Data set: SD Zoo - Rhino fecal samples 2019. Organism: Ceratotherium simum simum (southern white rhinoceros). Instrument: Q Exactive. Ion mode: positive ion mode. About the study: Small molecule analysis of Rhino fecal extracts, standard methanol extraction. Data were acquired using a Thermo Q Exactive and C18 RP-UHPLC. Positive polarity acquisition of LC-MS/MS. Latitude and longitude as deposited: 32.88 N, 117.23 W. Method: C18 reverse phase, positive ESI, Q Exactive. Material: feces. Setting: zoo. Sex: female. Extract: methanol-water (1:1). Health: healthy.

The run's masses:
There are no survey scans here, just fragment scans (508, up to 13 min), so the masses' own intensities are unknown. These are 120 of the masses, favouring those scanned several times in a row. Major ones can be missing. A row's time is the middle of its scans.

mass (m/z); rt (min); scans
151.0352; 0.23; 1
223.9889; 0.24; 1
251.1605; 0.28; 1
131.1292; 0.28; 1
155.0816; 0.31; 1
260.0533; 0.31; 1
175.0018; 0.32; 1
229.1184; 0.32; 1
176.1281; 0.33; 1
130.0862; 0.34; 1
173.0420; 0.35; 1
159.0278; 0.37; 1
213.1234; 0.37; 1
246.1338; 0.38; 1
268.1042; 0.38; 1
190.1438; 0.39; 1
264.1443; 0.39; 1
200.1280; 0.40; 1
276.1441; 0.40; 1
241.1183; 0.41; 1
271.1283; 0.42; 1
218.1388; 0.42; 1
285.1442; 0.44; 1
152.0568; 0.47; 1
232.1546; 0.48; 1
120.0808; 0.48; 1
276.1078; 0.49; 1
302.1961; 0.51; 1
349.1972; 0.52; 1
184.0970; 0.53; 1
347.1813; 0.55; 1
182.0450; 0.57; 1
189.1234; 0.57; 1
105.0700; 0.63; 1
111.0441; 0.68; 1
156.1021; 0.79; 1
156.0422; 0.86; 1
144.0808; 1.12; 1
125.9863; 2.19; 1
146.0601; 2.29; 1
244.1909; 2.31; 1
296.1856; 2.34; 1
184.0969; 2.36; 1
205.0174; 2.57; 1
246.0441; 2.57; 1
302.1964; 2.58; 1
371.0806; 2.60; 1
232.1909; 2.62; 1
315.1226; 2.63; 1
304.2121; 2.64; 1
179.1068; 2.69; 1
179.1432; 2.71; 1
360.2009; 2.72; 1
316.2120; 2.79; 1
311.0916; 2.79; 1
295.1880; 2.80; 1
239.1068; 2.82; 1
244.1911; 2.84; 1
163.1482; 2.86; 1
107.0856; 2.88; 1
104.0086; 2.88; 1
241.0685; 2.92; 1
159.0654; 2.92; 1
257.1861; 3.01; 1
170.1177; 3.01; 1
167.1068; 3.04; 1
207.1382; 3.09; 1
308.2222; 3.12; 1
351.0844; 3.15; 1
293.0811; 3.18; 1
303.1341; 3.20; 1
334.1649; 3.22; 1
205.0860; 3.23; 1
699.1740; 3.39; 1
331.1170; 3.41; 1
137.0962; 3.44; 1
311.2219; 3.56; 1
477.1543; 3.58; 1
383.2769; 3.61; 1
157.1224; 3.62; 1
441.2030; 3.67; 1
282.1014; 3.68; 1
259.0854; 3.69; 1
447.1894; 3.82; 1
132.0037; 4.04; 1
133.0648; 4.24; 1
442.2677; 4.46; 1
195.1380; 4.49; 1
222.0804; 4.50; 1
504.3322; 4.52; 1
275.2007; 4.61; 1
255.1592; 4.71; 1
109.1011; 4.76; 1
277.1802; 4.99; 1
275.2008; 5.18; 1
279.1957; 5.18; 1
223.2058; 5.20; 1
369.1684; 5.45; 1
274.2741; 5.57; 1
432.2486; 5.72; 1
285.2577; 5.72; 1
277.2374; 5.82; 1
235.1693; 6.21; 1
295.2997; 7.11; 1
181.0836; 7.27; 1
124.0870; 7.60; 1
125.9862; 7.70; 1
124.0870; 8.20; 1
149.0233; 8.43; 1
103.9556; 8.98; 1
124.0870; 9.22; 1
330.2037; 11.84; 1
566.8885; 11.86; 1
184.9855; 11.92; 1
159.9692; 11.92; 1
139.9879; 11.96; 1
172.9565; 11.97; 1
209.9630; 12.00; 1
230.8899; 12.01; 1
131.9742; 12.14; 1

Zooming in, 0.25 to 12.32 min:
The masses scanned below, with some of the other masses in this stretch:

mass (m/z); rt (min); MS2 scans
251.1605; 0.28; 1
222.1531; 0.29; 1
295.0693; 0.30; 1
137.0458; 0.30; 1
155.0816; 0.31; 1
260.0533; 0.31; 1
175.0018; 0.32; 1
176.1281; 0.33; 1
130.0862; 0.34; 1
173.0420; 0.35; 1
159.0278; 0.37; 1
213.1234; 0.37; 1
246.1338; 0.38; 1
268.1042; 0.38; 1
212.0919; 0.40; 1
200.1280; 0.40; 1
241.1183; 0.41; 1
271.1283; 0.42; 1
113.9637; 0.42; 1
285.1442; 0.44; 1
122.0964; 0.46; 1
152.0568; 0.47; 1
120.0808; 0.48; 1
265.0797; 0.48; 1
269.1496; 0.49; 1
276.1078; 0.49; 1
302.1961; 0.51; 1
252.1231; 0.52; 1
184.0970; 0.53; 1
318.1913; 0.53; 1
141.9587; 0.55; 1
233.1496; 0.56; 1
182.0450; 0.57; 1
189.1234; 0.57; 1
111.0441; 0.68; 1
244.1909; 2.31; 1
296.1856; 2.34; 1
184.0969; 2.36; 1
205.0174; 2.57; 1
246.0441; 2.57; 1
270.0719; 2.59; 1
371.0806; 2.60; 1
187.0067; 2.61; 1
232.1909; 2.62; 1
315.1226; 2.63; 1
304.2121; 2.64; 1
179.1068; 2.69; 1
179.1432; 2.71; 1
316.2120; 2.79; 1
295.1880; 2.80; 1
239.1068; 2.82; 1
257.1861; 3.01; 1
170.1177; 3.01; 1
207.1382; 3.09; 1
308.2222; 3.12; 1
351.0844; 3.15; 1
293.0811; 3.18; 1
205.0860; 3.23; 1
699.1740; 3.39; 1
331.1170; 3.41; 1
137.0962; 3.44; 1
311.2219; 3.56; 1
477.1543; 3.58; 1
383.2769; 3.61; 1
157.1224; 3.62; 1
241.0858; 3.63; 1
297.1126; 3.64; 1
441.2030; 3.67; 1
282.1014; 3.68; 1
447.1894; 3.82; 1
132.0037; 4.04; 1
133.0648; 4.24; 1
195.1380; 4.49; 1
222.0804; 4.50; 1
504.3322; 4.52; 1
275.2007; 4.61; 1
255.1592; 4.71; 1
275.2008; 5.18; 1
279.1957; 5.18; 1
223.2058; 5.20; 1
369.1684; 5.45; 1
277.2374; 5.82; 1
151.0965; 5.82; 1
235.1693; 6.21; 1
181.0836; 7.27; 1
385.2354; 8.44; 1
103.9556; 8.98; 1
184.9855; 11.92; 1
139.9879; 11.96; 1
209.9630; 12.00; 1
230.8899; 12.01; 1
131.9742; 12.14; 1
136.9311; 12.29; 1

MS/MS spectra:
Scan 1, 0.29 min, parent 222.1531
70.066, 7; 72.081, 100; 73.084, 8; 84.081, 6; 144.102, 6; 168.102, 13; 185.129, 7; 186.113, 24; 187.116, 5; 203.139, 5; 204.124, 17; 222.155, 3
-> Likely formula C9H20N2O4 ([M+H]+, ion C9H21N2O4+). Confidence 0.92. Class: Organooxygen compounds. What was isolated is the M+1 isotope of that ion.

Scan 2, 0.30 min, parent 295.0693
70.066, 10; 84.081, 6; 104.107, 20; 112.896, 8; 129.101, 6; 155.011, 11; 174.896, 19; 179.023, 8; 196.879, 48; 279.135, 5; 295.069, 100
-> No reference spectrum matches. No confident formula. By mass alone: 104.107 C5H14NO+, 84.081 C5H10N+, 70.066 C4H8N+.

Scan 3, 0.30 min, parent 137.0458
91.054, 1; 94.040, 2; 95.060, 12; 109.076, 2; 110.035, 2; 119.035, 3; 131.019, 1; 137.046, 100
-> Likely formula C5H4N4O ([M+H]+, ion C5H5N4O+).

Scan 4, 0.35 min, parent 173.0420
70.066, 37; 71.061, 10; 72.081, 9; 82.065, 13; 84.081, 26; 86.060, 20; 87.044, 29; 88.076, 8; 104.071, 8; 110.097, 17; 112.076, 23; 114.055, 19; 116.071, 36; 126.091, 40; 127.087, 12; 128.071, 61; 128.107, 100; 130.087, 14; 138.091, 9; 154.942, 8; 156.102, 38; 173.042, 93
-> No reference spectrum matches. No confident formula. By mass alone: 87.044 C4H7O2+.

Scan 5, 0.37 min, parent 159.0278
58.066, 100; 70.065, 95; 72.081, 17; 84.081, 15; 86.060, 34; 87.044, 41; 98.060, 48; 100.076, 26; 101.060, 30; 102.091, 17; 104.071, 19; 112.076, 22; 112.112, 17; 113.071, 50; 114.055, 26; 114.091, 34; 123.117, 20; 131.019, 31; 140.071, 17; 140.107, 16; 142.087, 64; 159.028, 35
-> Comes out with scan 3, and the two masses fit one molecule, C5H4N4O, as [M+H]+ there and [M+Na]+ here. That would make the ion C5H4N4NaO+.

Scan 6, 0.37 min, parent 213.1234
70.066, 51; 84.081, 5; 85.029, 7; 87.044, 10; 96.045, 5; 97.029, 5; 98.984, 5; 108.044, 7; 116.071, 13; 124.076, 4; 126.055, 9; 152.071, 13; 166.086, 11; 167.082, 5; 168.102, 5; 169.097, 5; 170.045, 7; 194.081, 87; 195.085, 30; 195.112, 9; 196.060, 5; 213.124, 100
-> The ion is C10H17N2O3+.

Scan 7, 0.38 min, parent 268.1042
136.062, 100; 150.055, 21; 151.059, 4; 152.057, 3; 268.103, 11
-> [M+H]+ of C10H13N5O4, probably Adenosine, Nc1ncnc2c1ncn2C1OC(CO)C(O)C1O. Confidence 0.76. Class: Purine nucleosides.
Structure candidates for C10H13N5O4 [M+H]+, most likely first: Adenosine, Nc1ncnc2c1ncn2C1OC(CO)C(O)C1O: 0.76; other: 0.24
Peak formulas, by exact mass: 136.062 C5H6N5+ protonated adenine; 150.055 C8H8NO2+; 268.103 precursor

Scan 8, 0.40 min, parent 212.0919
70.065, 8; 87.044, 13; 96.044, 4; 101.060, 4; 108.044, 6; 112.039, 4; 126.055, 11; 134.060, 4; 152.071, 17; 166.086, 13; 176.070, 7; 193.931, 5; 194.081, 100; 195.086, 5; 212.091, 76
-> Likely formula C10H13NO4 ([M+H]+, ion C10H14NO4+). Confidence 0.89.
Structure candidates for C10H13NO4 [M+H]+, most likely first: 4-[2-formyl-5-(hydroxymethyl)pyrrol-1-yl]butanoic acid, O=Cc1ccc(CO)n1CCCC(=O)O: 0.31; other: 0.69
Peak formulas, by exact mass: 70.065 C4H8N+; 87.044 C4H7O2+; 96.044 C5H6NO+; 108.044 C6H6NO+; 112.039 C5H6NO2+; 126.055 C6H8NO2+; 152.071 C8H10NO2+; 166.086 C9H12NO2+; 176.070 C10H10NO2+; 194.081 C10H12NO3+; 212.091 precursor

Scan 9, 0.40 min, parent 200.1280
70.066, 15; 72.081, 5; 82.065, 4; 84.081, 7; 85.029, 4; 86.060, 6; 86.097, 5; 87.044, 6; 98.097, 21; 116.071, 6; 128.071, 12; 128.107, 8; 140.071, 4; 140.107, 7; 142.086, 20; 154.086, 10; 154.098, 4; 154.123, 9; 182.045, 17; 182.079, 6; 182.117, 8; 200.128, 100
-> Likely formula C10H17NO3 ([M+H]+, ion C10H18NO3+). Confidence 0.73.
Peak formulas, by exact mass: 70.066 C4H8N+; 72.081 C4H10N+; 82.065 C5H8N+; 84.081 C5H10N+; 85.029 C4H5O2+; 86.060 C4H8NO+; 86.097 C5H12N+; 87.044 C4H7O2+; 98.097 C6H12N+; 116.071 C5H10NO2+; 128.071 C6H10NO2+; 128.107 C7H14NO+; 140.071 C7H10NO2+; 140.107 C8H14NO+; 142.086 C7H12NO2+; 154.086 C8H12NO2+; 154.123 C9H16NO+; 200.128 precursor

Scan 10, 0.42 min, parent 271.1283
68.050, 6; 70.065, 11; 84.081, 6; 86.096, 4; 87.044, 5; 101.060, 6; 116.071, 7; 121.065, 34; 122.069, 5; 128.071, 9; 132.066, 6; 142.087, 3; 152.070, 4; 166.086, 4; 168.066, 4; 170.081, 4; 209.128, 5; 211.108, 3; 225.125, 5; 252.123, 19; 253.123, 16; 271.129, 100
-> Ion formula probably C12H19N2O5+. Confidence 0.77.
Peak formulas, by exact mass: 68.050 C4H6N+; 70.065 C4H8N+; 84.081 C5H10N+; 86.096 C5H12N+; 87.044 C4H7O2+; 101.060 C5H9O2+; 116.071 C5H10NO2+; 121.065 C8H9O+; 128.071 C6H10NO2+; 132.066 C5H10NO3+; 142.087 C7H12NO2+; 152.070 C8H10NO2+; 166.086 C9H12NO2+; 168.066 C8H10NO3+; 170.081 C8H12NO3+; 209.128 C11H17N2O2+; 211.108 C10H15N2O3+; 225.125 C11H17N2O3+; 271.129 precursor

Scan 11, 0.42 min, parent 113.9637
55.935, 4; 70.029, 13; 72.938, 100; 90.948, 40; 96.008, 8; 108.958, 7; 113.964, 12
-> Reads as iron adduct ion (FeC2H4NO+). Confidence 0.97.

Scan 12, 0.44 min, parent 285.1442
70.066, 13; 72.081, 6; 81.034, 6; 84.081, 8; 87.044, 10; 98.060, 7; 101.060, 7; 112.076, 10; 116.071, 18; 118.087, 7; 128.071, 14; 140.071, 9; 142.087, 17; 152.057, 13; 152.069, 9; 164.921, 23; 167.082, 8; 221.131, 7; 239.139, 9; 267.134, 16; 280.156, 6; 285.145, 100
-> Ion formula probably C13H21N2O5+. Confidence 0.76. Class: Carboxylic acids and derivatives. A better scan would help confirm this.
Peak formulas, by exact mass: 70.066 C4H8N+; 72.081 C4H10N+; 81.034 C5H5O+; 84.081 C5H10N+; 87.044 C4H7O2+; 98.060 C5H8NO+; 101.060 C5H9O2+; 112.076 C6H10NO+; 116.071 C5H10NO2+; 118.087 C5H12NO2+; 128.071 C6H10NO2+; 140.071 C7H10NO2+; 142.087 C7H12NO2+; 167.082 C8H11N2O2+; 239.139 C12H19N2O3+; 267.134 C13H19N2O4+; 285.145 precursor

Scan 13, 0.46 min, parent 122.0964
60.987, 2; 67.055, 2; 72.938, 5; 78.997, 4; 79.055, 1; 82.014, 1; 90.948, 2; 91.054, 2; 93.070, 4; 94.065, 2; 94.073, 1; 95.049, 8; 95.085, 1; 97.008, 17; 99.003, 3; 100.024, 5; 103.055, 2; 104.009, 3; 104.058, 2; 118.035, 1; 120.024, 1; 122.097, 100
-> Ion formula probably C8H12N+. A better scan would help confirm this.

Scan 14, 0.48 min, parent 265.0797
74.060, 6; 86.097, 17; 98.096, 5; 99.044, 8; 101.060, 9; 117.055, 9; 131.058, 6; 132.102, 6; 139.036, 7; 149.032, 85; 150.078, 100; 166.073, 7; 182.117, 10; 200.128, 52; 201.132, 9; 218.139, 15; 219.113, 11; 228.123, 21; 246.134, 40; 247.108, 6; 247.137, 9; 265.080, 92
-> The ion is C10H14N2NaO5+.

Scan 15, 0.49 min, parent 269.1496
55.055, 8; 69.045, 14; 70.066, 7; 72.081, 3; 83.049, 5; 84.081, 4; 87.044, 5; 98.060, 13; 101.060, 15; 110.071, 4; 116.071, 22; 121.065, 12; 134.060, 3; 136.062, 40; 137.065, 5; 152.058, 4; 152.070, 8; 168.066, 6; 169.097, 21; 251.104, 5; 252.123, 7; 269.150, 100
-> Ion formula probably C13H21N2O4+. A better scan would help confirm this. Confidence 0.79.
Peak formulas, by exact mass: 55.055 C4H7+; 69.045 C3H5N2+; 70.066 C4H8N+; 72.081 C4H10N+; 83.049 C5H7O+; 84.081 C5H10N+; 87.044 C4H7O2+; 98.060 C5H8NO+; 101.060 C5H9O2+; 116.071 C5H10NO2+; 121.065 C8H9O+; 134.060 C8H8NO+; 152.070 C8H10NO2+; 168.066 C8H10NO3+; 169.097 C8H13N2O2+; 252.123 C13H18NO4+; 269.150 precursor

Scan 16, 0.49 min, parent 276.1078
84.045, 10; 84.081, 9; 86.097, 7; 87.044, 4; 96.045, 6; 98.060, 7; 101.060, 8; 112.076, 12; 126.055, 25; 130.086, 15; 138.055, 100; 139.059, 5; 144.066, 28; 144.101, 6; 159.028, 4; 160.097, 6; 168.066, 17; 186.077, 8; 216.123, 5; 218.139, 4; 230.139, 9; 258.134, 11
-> [M+H-H2O]+ of C11H19NO8, probably N-Acetylmuramic Acid, CC(=O)NC1C(O)OC(CO)C(O)C1OC(C)C(=O)O. Confidence 0.70.
Structure candidates, most likely first: N-Acetylmuramic Acid, CC(=O)NC1C(O)OC(CO)C(O)C1OC(C)C(=O)O as [M+H-H2O]+: 0.70; CC(O)=NC1C2OCC(O2)C(O)C1OC(C)C(=O)O as [M+H]+: 0.13; other: 0.17
Peak formulas, by exact mass: 84.045 C4H6NO+; 84.081 C5H10N+; 86.097 C5H12N+; 87.044 C4H7O2+; 96.045 C5H6NO+; 98.060 C5H8NO+; 101.060 C5H9O2+; 112.076 C6H10NO+; 126.055 C6H8NO2+; 130.086 C6H12NO2+; 138.055 C7H8NO2+; 144.066 C6H10NO3+; 144.101 C7H14NO2+; 160.097 C7H14NO3+; 168.066 C8H10NO3+; 186.077 C8H12NO4+

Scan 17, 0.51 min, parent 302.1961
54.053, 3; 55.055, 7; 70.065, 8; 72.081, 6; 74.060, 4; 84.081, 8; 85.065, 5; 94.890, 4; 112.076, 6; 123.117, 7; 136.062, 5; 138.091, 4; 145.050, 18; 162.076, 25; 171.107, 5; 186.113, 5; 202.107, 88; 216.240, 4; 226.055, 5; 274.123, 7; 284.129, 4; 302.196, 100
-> [M+H]+ of C15H27NO5, probably CC1(C)CC(O)CC(C)(C)N1CCOC(=O)CCC(=O)O. Confidence 0.70.
Structure candidates for C15H27NO5 [M+H]+, most likely first: CC1(C)CC(O)CC(C)(C)N1CCOC(=O)CCC(=O)O: 0.70; other: 0.30
Peak formulas, by exact mass: 55.055 C4H7+; 70.065 C4H8N+; 72.081 C4H10N+; 74.060 C3H8NO+; 84.081 C5H10N+ tetrahydropyridinium (piperidine type); 85.065 C5H9O+; 112.076 C6H10NO+; 123.117 C9H15+; 138.091 C8H12NO+; 145.050 C6H9O4+; 162.076 C6H12NO4+; 186.113 C9H16NO3+; 202.107 C9H16NO4+; 302.196 precursor

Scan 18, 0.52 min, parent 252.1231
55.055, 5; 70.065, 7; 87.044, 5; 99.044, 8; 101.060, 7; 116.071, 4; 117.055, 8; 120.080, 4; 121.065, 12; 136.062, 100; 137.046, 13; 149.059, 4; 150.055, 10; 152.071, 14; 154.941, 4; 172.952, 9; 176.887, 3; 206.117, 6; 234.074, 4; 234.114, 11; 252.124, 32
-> The ion is C13H18NO4+. A better scan would help confirm this.

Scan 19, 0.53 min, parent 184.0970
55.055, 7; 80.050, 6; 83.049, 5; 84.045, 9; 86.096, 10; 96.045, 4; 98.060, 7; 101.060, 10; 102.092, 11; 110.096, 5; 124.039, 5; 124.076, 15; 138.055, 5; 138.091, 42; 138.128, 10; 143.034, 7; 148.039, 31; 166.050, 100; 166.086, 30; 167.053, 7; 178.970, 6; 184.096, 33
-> The ion is C9H14NO3+.

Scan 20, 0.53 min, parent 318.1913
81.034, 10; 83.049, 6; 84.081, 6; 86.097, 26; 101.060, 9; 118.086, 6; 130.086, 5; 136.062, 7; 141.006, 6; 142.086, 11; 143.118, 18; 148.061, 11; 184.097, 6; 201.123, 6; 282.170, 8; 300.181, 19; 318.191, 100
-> Ion formula probably C15H28NO6+. Confidence 0.55.
Peak formulas, by exact mass: 81.034 C5H5O+; 83.049 C5H7O+; 84.081 C5H10N+; 86.097 C5H12N+; 101.060 C5H9O2+; 118.086 C5H12NO2+; 130.086 C6H12NO2+; 136.062 C4H10NO4+; 141.006 C5H3NO4+•; 142.086 C7H12NO2+; 148.061 C5H10NO4+; 184.097 C9H14NO3+; 282.170 C15H24NO4+; 300.181 C15H26NO5+; 318.191 precursor

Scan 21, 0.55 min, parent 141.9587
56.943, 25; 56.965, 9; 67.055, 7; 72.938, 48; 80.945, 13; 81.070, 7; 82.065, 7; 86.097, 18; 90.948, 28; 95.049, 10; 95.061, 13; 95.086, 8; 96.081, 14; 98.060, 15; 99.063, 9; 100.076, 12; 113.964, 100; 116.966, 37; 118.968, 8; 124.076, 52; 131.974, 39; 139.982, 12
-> Reads as iron adduct ion (FeC3H4NO2+). Confidence 0.90.

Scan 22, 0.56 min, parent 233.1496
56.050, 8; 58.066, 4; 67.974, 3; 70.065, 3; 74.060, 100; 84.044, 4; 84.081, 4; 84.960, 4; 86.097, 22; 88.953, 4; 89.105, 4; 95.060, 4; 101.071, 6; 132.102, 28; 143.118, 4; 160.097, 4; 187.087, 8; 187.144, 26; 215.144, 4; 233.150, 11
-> Likely formula C10H20N2O4 ([M+H]+, ion C10H21N2O4+). Confidence 0.97.
Peak formulas, by exact mass: 56.050 C3H6N+; 74.060 C3H8NO+; 86.097 C5H12N+; 101.071 C4H9N2O+; 132.102 C6H14NO2+; 143.118 C7H15N2O+; 160.097 C7H14NO3+; 187.144 C9H19N2O2+; 233.150 precursor

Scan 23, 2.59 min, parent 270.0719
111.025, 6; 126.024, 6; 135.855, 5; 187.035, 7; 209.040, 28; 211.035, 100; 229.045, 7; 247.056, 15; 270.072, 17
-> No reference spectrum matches. Tentative formulas, best first: C10H12N3O6+ 0.22; C13H17ClNOS+ 0.09.

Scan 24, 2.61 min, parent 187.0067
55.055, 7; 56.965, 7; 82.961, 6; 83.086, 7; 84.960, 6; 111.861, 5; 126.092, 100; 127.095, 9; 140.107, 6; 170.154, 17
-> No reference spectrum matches. No confident formula.

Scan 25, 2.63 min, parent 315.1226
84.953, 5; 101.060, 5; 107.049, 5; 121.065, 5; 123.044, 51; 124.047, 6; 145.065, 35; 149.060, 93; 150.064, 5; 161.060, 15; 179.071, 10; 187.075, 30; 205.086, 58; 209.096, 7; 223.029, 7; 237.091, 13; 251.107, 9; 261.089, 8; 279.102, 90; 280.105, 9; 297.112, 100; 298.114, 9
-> Likely formula C18H18O5 ([M+H]+, ion C18H19O5+). Confidence 0.79.
Structure candidates for C18H18O5 [M+H]+, most likely first: 4-Hydroxyenterolactone, O=C1OCC(Cc2cccc(O)c2)C1Cc1ccc(O)c(O)c1: 0.14; 4'-Hydroxyenterolactone, O=C1OCC(Cc2ccc(O)c(O)c2)C1Cc1cccc(O)c1: 0.11; 5-Hydroxyenterolactone, O=C1OCC(Cc2cccc(O)c2)C1Cc1cc(O)cc(O)c1: 0.05; 2'-Hydroxyenterolactone, O=C1OCC(Cc2cccc(O)c2O)C1Cc1cccc(O)c1: 0.05; 2-Hydroxyenterolactone, O=C1OCC(Cc2cccc(O)c2)C1Cc1cccc(O)c1O: 0.04; other: 0.61
Peak formulas, by exact mass: 101.060 C5H9O2+; 107.049 C7H7O+; 121.065 C8H9O+; 123.044 C7H7O2+; 145.065 C10H9O+; 149.060 C9H9O2+; 161.060 C10H9O2+; 179.071 C10H11O3+; 187.075 C12H11O2+; 205.086 C12H13O3+; 209.096 C15H13O+; 237.091 C16H13O2+; 251.107 C17H15O2+; 279.102 C18H15O3+; 297.112 C18H17O4+

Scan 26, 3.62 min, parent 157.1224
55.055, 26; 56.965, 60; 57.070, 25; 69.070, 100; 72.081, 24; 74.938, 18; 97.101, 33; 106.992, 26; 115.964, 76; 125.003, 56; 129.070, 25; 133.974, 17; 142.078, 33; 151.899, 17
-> Likely formula C9H16O2 ([M+H]+, ion C9H17O2+).

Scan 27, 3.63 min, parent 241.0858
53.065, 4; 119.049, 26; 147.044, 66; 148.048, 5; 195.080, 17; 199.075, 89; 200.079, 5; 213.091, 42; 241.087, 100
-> Likely formula C15H12O3 ([M+H]+, ion C15H13O3+). Confidence 0.78.
Structure candidates for C15H12O3 [M+H]+, most likely first: 2,3-bis(4-hydroxyphenyl)prop-2-enal, O=CC(=Cc1ccc(O)cc1)c1ccc(O)cc1: 0.06; 3,3-bis(4-hydroxyphenyl)prop-2-enal, O=CC=C(c1ccc(O)cc1)c1ccc(O)cc1: 0.03; 3-(4-hydroxyphenyl)-1H-isochromen-7-ol, Oc1ccc(C2=Cc3ccc(O)cc3CO2)cc1: 0.03; other: 0.88
Peak formulas, by exact mass: 119.049 C8H7O+; 147.044 C9H7O2+; 195.080 C14H11O+; 199.075 C13H11O2+; 213.091 C14H13O2+; 241.087 precursor

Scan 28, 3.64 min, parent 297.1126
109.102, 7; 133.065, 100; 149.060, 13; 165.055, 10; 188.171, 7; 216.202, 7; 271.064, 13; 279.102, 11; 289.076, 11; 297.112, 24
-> The ion is C18H17O4+. Confidence 1.00.
Structure candidates for C18H18O5 [M+H-H2O]+, most likely first: 4-Hydroxyenterolactone, O=C1OCC(Cc2cccc(O)c2)C1Cc1ccc(O)c(O)c1: 0.24; 5-Hydroxyenterolactone, O=C1OCC(Cc2cccc(O)c2)C1Cc1cc(O)cc(O)c1: 0.20; 6-Hydroxyenterolactone, O=C1OCC(Cc2cccc(O)c2)C1Cc1cc(O)ccc1O: 0.09; 2-Hydroxyenterolactone, O=C1OCC(Cc2cccc(O)c2)C1Cc1cccc(O)c1O: 0.04; other: 0.43
Peak formulas, by exact mass: 133.065 C9H9O+; 149.060 C9H9O2+; 165.055 C9H9O3+; 279.102 C18H15O3+; 297.112 precursor

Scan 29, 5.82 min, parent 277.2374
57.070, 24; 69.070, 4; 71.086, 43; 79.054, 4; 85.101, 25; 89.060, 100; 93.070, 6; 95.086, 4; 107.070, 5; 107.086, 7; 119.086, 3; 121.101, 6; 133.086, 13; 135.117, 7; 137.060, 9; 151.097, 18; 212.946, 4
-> [M+H]+ of C15H32O4; best candidate, uncertain: 2-[2-(2-nonoxyethoxy)ethoxy]ethanol, CCCCCCCCCOCCOCCOCCO. Confidence 0.62.
Structure candidates for C15H32O4 [M+H]+, most likely first: 2-[2-(2-nonoxyethoxy)ethoxy]ethanol, CCCCCCCCCOCCOCCOCCO: 0.62; other: 0.38
Peak formulas, by exact mass: 57.070 C4H9+; 71.086 C5H11+; 85.101 C6H13+; 93.070 C7H9+; 107.070 C4H11O3+; 107.086 C8H11+; 121.101 C9H13+; 135.117 C10H15+; 151.097 C6H15O4+

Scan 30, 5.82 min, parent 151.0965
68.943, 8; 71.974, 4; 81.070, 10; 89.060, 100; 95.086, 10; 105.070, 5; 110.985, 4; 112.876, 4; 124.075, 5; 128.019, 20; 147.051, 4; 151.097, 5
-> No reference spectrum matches. Tentative formulas, best first: C6H15O4+ 0.61. If right, neutral C6H14O4, [M+H]+. By mass alone: 89.060 C4H9O2+.

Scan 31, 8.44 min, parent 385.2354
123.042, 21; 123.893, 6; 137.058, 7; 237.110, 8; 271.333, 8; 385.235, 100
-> Ion formula probably C22H34NaO4+. Confidence 0.75.
Peak formulas, by exact mass: 123.042 C5H8NaO2+; 137.058 C6H10NaO2+; 237.110 C11H18NaO4+; 385.235 precursor

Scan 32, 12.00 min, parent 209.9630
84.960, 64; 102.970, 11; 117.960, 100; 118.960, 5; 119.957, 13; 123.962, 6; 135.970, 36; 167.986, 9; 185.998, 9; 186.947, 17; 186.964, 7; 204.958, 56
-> Likely inorganic or metal-containing ion. Confidence 0.80.

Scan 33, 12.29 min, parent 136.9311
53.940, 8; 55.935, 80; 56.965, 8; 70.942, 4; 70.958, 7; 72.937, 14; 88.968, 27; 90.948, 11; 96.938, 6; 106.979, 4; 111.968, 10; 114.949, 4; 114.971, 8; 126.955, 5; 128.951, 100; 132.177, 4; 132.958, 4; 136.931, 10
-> Likely inorganic or metal-containing ion. Confidence 0.80.

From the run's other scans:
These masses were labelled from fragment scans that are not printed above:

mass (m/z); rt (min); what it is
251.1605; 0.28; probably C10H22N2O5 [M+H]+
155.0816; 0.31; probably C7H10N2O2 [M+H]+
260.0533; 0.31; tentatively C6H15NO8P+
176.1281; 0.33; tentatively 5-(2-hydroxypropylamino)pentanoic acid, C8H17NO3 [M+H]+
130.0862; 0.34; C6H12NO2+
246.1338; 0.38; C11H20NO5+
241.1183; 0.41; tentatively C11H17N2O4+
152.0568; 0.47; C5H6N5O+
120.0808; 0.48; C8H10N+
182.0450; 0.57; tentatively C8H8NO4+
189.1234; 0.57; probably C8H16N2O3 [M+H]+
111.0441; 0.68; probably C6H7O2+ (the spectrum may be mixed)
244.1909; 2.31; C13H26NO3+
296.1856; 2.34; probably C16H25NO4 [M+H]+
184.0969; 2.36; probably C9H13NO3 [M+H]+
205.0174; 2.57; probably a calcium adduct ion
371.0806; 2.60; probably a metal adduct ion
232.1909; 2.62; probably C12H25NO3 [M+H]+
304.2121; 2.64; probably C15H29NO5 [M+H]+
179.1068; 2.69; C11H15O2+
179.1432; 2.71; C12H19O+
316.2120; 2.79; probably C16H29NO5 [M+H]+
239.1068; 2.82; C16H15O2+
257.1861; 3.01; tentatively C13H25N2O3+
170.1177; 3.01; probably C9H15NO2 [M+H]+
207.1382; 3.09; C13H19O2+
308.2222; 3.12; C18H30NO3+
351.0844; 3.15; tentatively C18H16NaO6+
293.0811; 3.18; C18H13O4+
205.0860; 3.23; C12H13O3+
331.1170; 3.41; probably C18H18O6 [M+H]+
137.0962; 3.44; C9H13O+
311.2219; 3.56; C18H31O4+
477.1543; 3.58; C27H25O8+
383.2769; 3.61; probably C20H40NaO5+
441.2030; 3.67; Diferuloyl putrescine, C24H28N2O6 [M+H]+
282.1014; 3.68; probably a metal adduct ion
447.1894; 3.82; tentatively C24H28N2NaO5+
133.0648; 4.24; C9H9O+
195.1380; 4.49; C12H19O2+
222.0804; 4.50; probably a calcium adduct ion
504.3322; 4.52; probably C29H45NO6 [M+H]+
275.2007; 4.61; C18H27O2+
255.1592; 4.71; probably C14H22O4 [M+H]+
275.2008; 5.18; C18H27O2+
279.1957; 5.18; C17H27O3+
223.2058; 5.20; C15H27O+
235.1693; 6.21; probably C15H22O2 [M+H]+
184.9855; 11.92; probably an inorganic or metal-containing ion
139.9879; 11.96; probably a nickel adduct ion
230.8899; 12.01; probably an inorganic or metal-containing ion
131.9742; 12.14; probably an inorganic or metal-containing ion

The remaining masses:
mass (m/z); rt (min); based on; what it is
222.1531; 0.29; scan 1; perhaps an isotope peak of C9H21N2O4+
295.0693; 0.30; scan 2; unknown
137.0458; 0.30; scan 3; probably C5H4N4O [M+H]+
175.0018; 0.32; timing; probably [M+K]+ of the molecule that gives 137.0458 (C5H4N4O)
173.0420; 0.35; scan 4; unknown
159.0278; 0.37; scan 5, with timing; probably [M+Na]+ of the molecule that gives 137.0458 (C5H4N4O)
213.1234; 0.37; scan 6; probably C10H17N2O3+
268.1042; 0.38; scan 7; likely Adenosine, C10H13N5O4 [M+H]+
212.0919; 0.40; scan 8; probably C10H13NO4 [M+H]+
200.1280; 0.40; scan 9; probably C10H17NO3 [M+H]+
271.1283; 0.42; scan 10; tentatively C12H19N2O5+
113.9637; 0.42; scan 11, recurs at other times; probably an iron adduct ion (perhaps background, or a peak's tail)
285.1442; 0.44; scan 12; tentatively C13H21N2O5+
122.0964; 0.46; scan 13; tentatively C8H12N+
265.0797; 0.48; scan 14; probably C10H14N2NaO5+
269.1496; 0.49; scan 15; tentatively C13H21N2O4+
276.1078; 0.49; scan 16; likely N-Acetylmuramic Acid, C11H19NO8 [M+H-H2O]+
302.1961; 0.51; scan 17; likely CC1(C)CC(O)CC(C)(C)N1CCOC(=O)CCC(=O)O, C15H27NO5 [M+H]+, usually a lab contaminant
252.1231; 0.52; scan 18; probably C13H18NO4+
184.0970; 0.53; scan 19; probably C9H14NO3+
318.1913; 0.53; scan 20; tentatively C15H28NO6+
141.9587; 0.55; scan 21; probably an iron adduct ion
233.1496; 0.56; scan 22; probably C10H20N2O4 [M+H]+
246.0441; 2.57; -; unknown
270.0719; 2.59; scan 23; unknown
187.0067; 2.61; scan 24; unknown
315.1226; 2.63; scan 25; probably C18H18O5 [M+H]+
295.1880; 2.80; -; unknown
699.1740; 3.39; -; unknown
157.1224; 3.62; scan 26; probably C9H16O2 [M+H]+
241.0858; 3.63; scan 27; probably C15H12O3 [M+H]+
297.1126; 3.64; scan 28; C18H17O4+
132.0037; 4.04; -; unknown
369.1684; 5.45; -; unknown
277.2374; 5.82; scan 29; tentatively 2-[2-(2-nonoxyethoxy)ethoxy]ethanol, C15H32O4 [M+H]+, usually a lab contaminant
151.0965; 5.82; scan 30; unknown
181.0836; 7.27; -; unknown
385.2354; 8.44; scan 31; tentatively C22H34NaO4+
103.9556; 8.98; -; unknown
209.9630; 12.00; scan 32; probably an inorganic or metal-containing ion
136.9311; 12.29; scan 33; probably an inorganic or metal-containing ion

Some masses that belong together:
- At 0.30 min, 3 masses probably come from one molecule, C5H4N4O: 137.0458 [M+H]+, 159.0278 [M+Na]+ and 175.0018 [M+K]+.